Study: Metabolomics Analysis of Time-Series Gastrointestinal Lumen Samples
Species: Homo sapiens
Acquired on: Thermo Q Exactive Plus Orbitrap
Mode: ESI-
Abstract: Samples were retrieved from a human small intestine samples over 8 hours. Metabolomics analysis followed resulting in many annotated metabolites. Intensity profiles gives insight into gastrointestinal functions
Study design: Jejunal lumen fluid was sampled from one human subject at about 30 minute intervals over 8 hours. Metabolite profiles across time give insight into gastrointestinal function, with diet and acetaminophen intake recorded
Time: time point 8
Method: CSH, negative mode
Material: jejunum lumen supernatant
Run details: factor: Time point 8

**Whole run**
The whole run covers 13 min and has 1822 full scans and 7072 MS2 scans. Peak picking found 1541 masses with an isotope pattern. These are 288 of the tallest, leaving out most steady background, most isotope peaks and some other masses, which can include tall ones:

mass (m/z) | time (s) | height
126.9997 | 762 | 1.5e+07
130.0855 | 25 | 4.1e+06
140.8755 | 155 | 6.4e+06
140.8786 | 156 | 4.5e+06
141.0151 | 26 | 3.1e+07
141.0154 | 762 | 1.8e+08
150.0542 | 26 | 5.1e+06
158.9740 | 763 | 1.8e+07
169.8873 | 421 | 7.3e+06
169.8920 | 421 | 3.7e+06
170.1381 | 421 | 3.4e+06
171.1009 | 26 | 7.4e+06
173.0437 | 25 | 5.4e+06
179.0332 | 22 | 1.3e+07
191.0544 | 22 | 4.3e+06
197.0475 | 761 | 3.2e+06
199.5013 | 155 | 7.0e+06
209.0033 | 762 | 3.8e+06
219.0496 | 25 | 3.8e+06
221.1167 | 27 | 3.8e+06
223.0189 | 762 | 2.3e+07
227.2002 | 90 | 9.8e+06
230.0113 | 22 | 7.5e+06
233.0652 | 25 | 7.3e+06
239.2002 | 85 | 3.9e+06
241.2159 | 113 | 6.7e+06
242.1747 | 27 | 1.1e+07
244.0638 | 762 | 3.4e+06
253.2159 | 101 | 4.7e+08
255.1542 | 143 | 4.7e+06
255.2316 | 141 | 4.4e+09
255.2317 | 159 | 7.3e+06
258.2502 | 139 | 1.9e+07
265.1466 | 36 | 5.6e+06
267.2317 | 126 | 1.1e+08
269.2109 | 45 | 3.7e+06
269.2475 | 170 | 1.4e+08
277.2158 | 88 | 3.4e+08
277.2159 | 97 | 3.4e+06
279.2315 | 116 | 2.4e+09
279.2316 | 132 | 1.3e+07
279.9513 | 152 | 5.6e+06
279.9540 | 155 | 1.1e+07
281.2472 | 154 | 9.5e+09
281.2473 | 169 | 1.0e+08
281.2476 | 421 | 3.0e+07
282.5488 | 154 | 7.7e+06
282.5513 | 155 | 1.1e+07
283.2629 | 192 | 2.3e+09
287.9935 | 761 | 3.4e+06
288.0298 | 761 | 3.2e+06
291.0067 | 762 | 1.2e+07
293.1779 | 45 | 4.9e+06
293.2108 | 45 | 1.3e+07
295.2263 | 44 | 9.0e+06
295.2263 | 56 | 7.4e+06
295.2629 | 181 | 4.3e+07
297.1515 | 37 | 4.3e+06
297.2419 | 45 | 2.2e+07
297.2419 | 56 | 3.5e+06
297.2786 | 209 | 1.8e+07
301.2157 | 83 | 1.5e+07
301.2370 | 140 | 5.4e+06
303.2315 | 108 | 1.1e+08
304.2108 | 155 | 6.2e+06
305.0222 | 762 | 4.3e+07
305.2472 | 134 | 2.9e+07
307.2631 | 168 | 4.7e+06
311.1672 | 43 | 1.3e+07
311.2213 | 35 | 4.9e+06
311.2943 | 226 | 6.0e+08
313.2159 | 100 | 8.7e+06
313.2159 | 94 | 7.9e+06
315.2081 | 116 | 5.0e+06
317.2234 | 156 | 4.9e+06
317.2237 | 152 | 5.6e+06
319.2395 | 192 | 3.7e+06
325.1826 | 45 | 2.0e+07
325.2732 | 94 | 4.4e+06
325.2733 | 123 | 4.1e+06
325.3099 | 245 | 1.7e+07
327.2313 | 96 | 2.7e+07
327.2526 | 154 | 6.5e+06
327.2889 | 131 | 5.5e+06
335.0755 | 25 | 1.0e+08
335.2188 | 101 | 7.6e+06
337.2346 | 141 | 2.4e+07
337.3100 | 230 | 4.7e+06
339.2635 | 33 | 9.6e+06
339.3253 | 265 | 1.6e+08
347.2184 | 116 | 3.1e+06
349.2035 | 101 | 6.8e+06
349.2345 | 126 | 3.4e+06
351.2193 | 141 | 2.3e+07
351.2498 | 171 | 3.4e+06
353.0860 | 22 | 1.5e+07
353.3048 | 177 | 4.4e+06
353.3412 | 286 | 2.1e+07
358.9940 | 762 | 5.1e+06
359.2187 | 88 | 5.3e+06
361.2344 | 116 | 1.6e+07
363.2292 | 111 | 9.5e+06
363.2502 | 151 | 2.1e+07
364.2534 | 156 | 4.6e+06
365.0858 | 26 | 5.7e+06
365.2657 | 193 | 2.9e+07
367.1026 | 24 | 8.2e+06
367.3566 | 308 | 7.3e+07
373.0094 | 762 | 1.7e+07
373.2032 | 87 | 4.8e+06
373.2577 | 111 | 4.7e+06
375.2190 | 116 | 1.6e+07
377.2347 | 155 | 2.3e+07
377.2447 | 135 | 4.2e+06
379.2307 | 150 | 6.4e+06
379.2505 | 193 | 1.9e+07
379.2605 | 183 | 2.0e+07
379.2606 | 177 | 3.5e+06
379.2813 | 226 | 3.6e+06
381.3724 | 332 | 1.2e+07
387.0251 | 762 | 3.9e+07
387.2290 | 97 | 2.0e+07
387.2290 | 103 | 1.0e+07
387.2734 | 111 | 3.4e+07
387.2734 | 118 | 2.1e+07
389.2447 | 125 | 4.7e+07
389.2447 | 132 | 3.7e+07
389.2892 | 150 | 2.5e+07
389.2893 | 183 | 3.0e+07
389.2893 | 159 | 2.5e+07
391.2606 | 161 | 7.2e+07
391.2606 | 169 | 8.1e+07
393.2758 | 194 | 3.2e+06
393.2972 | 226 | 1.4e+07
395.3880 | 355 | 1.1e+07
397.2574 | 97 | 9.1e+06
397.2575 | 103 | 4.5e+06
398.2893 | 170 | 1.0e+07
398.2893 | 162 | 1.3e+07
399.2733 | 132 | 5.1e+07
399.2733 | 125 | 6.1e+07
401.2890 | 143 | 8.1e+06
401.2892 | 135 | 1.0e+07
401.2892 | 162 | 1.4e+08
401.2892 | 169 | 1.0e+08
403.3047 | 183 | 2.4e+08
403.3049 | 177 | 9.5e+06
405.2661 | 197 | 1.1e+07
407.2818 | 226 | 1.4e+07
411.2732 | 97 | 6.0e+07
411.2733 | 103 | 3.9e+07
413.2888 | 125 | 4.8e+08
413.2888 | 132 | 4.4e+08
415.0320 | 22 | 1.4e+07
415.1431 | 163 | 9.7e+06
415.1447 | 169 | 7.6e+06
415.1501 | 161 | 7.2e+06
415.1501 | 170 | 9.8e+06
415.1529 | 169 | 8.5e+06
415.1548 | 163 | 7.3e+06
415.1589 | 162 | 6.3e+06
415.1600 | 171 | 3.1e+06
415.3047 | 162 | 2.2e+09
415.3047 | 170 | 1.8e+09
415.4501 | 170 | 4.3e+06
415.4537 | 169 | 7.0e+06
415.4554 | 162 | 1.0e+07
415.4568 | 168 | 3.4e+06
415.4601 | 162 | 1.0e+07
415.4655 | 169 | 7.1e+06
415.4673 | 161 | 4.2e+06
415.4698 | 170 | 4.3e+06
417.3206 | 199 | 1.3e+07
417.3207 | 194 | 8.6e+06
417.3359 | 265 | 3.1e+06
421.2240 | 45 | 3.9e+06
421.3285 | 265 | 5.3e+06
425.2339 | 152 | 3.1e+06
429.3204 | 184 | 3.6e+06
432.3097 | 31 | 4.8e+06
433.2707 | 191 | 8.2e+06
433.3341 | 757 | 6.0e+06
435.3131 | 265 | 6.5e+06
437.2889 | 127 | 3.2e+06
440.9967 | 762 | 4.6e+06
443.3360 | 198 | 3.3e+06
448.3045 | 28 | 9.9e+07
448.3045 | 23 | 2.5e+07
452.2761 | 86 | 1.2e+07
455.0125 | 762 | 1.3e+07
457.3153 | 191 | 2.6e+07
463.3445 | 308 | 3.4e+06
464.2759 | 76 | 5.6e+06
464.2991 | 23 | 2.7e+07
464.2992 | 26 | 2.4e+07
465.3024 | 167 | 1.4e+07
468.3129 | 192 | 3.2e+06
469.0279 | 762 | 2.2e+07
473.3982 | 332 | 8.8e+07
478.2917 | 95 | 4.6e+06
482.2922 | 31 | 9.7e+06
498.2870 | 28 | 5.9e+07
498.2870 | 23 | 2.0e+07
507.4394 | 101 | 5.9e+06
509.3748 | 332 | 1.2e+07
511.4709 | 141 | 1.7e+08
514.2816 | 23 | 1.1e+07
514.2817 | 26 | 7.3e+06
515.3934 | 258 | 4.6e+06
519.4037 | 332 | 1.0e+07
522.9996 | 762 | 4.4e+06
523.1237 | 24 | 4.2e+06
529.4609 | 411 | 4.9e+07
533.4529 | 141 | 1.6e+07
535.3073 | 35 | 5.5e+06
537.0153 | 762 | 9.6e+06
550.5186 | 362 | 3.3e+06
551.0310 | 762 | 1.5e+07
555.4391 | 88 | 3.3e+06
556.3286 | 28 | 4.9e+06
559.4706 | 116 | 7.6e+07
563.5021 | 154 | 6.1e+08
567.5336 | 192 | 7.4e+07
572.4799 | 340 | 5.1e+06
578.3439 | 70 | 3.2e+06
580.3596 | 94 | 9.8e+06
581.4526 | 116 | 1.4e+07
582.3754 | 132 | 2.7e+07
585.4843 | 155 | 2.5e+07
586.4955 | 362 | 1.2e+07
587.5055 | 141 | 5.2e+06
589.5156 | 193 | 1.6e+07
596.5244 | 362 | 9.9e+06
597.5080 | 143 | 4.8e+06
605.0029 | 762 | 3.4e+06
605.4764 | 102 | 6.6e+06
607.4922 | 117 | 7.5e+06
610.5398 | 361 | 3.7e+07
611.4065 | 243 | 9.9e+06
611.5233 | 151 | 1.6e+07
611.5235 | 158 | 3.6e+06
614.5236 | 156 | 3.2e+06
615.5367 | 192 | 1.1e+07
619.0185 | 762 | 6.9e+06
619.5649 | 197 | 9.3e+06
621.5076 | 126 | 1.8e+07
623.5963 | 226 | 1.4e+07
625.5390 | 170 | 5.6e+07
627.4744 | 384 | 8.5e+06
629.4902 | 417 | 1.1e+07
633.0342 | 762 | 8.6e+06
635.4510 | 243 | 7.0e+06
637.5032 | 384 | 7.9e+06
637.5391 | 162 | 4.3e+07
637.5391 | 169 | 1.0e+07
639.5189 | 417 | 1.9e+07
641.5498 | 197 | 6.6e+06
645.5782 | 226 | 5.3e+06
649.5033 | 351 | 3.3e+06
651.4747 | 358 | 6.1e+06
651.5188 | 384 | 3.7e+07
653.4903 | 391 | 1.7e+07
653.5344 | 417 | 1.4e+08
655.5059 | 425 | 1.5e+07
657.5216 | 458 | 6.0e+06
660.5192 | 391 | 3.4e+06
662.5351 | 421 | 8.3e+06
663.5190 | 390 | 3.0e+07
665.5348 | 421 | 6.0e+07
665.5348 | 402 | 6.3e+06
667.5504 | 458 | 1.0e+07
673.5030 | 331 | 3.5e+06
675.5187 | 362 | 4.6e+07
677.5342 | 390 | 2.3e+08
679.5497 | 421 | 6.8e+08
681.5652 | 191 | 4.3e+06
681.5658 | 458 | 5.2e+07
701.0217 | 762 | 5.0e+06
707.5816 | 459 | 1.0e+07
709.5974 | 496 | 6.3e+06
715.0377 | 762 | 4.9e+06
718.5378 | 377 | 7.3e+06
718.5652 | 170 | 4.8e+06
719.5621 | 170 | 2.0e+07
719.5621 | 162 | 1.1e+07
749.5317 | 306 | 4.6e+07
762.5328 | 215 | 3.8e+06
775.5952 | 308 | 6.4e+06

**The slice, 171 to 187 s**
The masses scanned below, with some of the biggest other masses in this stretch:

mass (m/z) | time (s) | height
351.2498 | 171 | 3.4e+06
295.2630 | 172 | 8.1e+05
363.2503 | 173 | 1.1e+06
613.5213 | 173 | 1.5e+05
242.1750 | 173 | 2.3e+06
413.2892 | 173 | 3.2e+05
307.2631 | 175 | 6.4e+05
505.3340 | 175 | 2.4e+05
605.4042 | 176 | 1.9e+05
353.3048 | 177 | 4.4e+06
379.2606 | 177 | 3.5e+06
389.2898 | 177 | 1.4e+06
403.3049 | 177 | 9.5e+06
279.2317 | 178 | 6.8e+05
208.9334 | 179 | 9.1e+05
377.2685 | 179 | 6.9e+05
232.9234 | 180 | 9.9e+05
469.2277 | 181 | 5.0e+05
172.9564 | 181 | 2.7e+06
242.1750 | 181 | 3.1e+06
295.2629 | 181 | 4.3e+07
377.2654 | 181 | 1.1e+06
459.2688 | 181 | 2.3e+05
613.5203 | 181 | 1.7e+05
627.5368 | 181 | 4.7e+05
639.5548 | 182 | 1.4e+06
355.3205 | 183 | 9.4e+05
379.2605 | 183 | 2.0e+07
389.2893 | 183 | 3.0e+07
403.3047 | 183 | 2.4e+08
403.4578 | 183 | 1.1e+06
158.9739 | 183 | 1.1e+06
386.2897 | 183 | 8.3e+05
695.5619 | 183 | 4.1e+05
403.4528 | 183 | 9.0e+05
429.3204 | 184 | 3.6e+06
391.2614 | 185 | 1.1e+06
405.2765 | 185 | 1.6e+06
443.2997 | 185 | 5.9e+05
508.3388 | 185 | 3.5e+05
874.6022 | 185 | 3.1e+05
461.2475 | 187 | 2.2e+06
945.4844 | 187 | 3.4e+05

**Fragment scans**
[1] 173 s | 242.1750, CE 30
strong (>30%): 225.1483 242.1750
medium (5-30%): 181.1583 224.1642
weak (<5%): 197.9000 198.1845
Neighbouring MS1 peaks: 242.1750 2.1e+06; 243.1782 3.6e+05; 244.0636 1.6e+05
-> Ion C13H24NO3-, likely [M-H]- of C13H25NO3; structure open. Class: Fatty Acyls.
Possible structures for C13H25NO3 [M-H]- (probability): 13-amino-13-oxotridecanoic acid, NC(=O)CCCCCCCCCCCC(=O)O (in silico), p=0.17; other, p=0.83
Peak formulas, by exact mass: 242.1750: C13H24NO3- (precursor); 225.1483: C13H21O3- (loss of NH3); 224.1642: C13H22NO2- (loss of H2O); 198.1845: C12H24NO- (loss of CO2); 181.1583: C12H21O- (loss of CH3NO2)

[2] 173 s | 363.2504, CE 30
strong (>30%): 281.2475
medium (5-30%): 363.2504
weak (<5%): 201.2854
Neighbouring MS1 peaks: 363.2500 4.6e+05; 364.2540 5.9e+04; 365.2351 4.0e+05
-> Best ion formula, uncertain: C20H36NaO4-. Another ion of the same compound would help confirm this.
Peak formulas, by exact mass: 363.2504: C20H36NaO4- (precursor); 281.2475: C18H33O2- (loss of C2H3NaO2)

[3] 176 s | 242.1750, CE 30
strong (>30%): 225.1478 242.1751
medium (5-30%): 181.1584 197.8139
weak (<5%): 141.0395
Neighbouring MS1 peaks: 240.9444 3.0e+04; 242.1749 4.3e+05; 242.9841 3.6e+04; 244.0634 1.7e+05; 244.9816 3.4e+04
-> Ion formula C13H24NO3-; adduct and structure open.
Possible structures for C13H25NO3 [M-H]- (probability): 2-amino-8-oxotridecanoic acid, CCCCCC(=O)CCCCCC(N)C(=O)O, p=0.11; 2-amino-4-oxotridecanoic acid, CCCCCCCCCC(=O)CC(N)C(=O)O, p=0.05; Val-C8:0, CCCCCCCC(=O)NC(C(=O)O)C(C)C, p=0.03; other, p=0.81
Peak formulas, by exact mass: 242.1751: C13H24NO3- (precursor); 225.1478: C13H21O3- (loss of NH3); 181.1584: C12H21O- (loss of CH3NO2)

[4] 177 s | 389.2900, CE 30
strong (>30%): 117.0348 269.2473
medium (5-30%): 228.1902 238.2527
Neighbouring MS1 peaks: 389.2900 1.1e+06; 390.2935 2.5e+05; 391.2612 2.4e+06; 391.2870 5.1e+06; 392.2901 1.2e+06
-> A weak lead: MG 17:0, C20H40O4, [M+HCOO]-.
Peak formulas, by exact mass: 269.2473: C17H33O2-; 117.0348: C8H5O-

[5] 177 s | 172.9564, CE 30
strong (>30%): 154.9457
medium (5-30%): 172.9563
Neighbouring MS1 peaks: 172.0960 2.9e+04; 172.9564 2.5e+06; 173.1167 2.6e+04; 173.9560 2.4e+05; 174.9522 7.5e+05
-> Best ion formula, uncertain: C7H3Cl2O-. Possibly formed in the source.

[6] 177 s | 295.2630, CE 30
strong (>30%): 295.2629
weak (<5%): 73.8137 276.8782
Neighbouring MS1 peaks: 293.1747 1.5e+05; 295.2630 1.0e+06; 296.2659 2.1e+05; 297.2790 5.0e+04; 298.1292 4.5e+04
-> Best ion formula, uncertain: C19H35O2-. This scan alone may not settle the call.

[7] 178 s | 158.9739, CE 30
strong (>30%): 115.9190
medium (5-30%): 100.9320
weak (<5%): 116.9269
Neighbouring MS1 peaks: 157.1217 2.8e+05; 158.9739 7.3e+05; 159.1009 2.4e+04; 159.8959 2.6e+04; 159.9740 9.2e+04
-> Likely inorganic or metal-containing ion.

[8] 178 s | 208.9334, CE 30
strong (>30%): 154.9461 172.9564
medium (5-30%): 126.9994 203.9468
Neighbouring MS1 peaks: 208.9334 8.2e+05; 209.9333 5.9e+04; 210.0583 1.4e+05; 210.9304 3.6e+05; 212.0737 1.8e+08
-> Best ion formula, uncertain: C7H4Cl3O-. This scan alone may not settle the call.
Peak formulas, by exact mass: 172.9564: C7H3Cl2O- (loss of HCl)

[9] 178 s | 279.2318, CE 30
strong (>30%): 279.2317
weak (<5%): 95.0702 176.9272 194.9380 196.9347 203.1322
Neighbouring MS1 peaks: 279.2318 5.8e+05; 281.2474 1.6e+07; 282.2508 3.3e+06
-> Best ion formula, uncertain: C18H31O2-.

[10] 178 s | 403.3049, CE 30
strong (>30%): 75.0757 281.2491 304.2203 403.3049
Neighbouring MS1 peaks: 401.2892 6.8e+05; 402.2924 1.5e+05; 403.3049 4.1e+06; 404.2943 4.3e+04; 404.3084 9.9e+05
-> Appears at about the same time as scan 4, and the two masses fit one molecule, C20H40O4, as [M+HCOO]- there and [M+CH3COO]- here. The ion is then C22H43O6-.

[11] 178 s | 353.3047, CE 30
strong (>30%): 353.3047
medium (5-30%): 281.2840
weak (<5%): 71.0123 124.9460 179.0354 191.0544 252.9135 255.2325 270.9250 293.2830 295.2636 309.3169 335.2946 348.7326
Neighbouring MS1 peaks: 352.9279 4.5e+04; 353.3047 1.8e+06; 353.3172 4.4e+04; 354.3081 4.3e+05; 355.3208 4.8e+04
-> Ion formula C22H41O3-; adduct and structure open.
Peak formulas, by exact mass: 353.3047: C22H41O3- (precursor); 335.2946: C22H39O2- (loss of H2O); 295.2636: C19H35O2- (loss of C3H6O); 293.2830: C20H37O- (loss of C2H4O2); 281.2840: C19H37O- (loss of C3H4O2); 255.2325: C16H31O2- (loss of C6H10O); 71.0123: C3H3O2-

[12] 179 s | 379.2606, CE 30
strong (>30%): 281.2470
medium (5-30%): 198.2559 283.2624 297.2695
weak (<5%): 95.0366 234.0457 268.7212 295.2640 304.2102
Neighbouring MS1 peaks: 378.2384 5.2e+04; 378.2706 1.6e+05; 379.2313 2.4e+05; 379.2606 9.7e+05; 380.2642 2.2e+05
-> Candidate ion formulas, none certain: C20H40ClO4- 0.27.

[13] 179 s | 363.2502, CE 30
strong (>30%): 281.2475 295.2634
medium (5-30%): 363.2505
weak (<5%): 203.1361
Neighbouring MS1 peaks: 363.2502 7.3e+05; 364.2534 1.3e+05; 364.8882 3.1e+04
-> Best ion formula, uncertain: C20H36NaO4-. Another ion of the same compound would help confirm this.
Peak formulas, by exact mass: 363.2505: C20H36NaO4- (precursor); 295.2634: C19H35O2- (loss of CHNaO2); 281.2475: C18H33O2- (loss of C2H3NaO2)

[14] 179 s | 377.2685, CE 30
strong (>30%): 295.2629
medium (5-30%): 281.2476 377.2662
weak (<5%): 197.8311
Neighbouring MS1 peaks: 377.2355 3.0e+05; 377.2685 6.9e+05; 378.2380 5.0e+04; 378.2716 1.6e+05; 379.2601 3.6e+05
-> Ion formula C23H37O4-; adduct and structure open.
Peak formulas, by exact mass: 377.2662: C23H37O4- (precursor); 295.2629: C19H35O2- (loss of C4H2O2); 281.2476: C18H33O2- (loss of C5H4O2)

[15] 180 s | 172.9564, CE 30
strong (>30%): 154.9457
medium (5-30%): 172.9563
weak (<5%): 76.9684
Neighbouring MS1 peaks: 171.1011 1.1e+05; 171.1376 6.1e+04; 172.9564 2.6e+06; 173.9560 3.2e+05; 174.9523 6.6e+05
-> Best ion formula, uncertain: C7H3Cl2O-. Possibly formed in the source.

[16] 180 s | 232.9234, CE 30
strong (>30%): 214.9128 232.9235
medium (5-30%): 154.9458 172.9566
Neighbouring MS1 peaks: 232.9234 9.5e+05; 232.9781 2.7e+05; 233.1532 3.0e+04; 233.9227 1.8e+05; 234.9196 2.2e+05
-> Likely inorganic or metal-containing ion.

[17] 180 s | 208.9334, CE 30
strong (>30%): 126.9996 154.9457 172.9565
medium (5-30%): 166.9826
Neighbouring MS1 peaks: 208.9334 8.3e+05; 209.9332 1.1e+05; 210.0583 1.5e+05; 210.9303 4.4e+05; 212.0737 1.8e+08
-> Ion C7H4Cl3O-, likely [M-H]- of C7H5Cl3O; structure open. This scan alone may not settle the call.
Peak formulas, by exact mass: 172.9565: C7H3Cl2O- (loss of HCl)

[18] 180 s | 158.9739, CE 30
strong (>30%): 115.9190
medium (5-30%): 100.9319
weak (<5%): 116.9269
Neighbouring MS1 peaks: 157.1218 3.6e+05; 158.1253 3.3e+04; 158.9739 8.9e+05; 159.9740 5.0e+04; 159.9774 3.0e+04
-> Likely inorganic or metal-containing ion.

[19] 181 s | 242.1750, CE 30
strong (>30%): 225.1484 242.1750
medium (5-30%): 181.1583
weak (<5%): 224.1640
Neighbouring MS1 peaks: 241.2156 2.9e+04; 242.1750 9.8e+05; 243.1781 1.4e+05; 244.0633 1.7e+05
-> Ion C13H24NO3-, likely [M-H]- of C13H25NO3; structure open. Class: Fatty Acyls.
Possible structures for C13H25NO3 [M-H]- (probability): 13-amino-13-oxotridecanoic acid, NC(=O)CCCCCCCCCCCC(=O)O (in silico), p=0.17; other, p=0.83
Peak formulas, by exact mass: 242.1750: C13H24NO3- (precursor); 225.1484: C13H21O3- (loss of NH3); 224.1640: C13H22NO2- (loss of H2O); 181.1583: C12H21O- (loss of CH3NO2)

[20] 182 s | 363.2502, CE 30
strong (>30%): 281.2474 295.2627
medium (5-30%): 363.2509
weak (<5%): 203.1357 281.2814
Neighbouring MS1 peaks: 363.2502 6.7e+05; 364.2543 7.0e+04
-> Best ion formula, uncertain: C20H36NaO4-. Another ion of the same compound would help confirm this.
Peak formulas, by exact mass: 363.2509: C20H36NaO4- (precursor); 295.2627: C19H35O2- (loss of CHNaO2); 281.2474: C18H33O2- (loss of C2H3NaO2)

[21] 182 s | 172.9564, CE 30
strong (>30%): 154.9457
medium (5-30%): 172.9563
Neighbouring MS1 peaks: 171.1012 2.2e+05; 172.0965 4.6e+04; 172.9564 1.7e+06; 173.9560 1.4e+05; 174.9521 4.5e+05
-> Best ion formula, uncertain: C7H3Cl2O-. Possibly formed in the source.

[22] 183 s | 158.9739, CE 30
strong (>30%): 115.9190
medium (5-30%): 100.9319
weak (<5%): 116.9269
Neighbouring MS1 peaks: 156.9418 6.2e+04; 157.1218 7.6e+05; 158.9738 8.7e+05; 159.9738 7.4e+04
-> Likely inorganic or metal-containing ion.

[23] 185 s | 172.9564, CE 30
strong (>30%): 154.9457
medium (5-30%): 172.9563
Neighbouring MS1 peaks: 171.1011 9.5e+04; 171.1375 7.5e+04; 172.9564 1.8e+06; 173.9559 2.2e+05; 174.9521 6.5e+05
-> Best ion formula, uncertain: C7H3Cl2O-. Possibly formed in the source.

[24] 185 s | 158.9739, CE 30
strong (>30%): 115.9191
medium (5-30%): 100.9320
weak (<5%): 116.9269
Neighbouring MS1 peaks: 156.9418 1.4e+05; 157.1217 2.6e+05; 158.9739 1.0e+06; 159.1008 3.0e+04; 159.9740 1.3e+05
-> Likely inorganic or metal-containing ion.

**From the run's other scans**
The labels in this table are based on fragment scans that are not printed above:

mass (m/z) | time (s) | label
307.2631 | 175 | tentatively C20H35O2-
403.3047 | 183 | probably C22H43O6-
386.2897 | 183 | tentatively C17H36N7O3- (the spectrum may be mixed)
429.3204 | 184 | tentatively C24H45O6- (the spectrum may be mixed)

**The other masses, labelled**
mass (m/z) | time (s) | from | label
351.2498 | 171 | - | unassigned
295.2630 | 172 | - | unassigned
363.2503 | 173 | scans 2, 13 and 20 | tentatively C20H36NaO4-
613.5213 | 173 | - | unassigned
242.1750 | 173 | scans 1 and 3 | probably C13H25NO3 [M-H]-
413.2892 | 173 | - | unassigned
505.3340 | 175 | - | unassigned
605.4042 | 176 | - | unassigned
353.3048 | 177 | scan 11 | C22H41O3-
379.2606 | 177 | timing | probably [M+Cl]- of the molecule that gives 389.2898 (tentatively MG 17:0)
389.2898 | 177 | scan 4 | tentatively MG 17:0, C20H40O4 [M+HCOO]-
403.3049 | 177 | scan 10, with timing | probably [M+CH3COO]- of the molecule that gives 389.2898 (tentatively MG 17:0)
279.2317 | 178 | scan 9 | tentatively C18H31O2-
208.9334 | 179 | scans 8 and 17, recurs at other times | probably C7H5Cl3O [M-H]- (perhaps background, or a peak's tail)
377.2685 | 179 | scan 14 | C23H37O4-
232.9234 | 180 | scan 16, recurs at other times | probably an inorganic or metal-containing ion (perhaps background, or a peak's tail)
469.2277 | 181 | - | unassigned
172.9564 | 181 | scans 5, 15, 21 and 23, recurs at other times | tentatively C7H3Cl2O- (perhaps background, or a peak's tail)
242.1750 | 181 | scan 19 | probably C13H25NO3 [M-H]-
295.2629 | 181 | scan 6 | tentatively C19H35O2-
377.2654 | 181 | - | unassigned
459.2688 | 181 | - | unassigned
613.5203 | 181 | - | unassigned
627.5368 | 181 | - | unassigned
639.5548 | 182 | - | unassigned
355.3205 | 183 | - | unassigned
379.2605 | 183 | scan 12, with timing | probably [M+Cl]- of the molecule that gives 403.3047 (C20H40O4)
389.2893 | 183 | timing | probably [M+HCOO]- of the molecule that gives 403.3047 (C20H40O4)
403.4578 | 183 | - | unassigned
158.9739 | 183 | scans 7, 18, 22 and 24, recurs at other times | probably an inorganic or metal-containing ion (perhaps background, or a peak's tail)
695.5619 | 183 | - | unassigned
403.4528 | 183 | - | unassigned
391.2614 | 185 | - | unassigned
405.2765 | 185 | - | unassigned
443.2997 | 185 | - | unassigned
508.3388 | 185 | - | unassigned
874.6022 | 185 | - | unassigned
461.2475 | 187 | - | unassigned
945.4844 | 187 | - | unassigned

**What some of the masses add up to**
- At 177 s, 3 masses probably come from one molecule, tentatively MG 17:0 (C20H40O4): 389.2898 [M+HCOO]-, 403.3049 [M+CH3COO]- and 379.2606 [M+Cl]-.
- At 183 s, 3 masses probably come from one molecule, C20H40O4: 403.3047 [M+CH3COO]-, 389.2893 [M+HCOO]- and 379.2605 [M+Cl]-.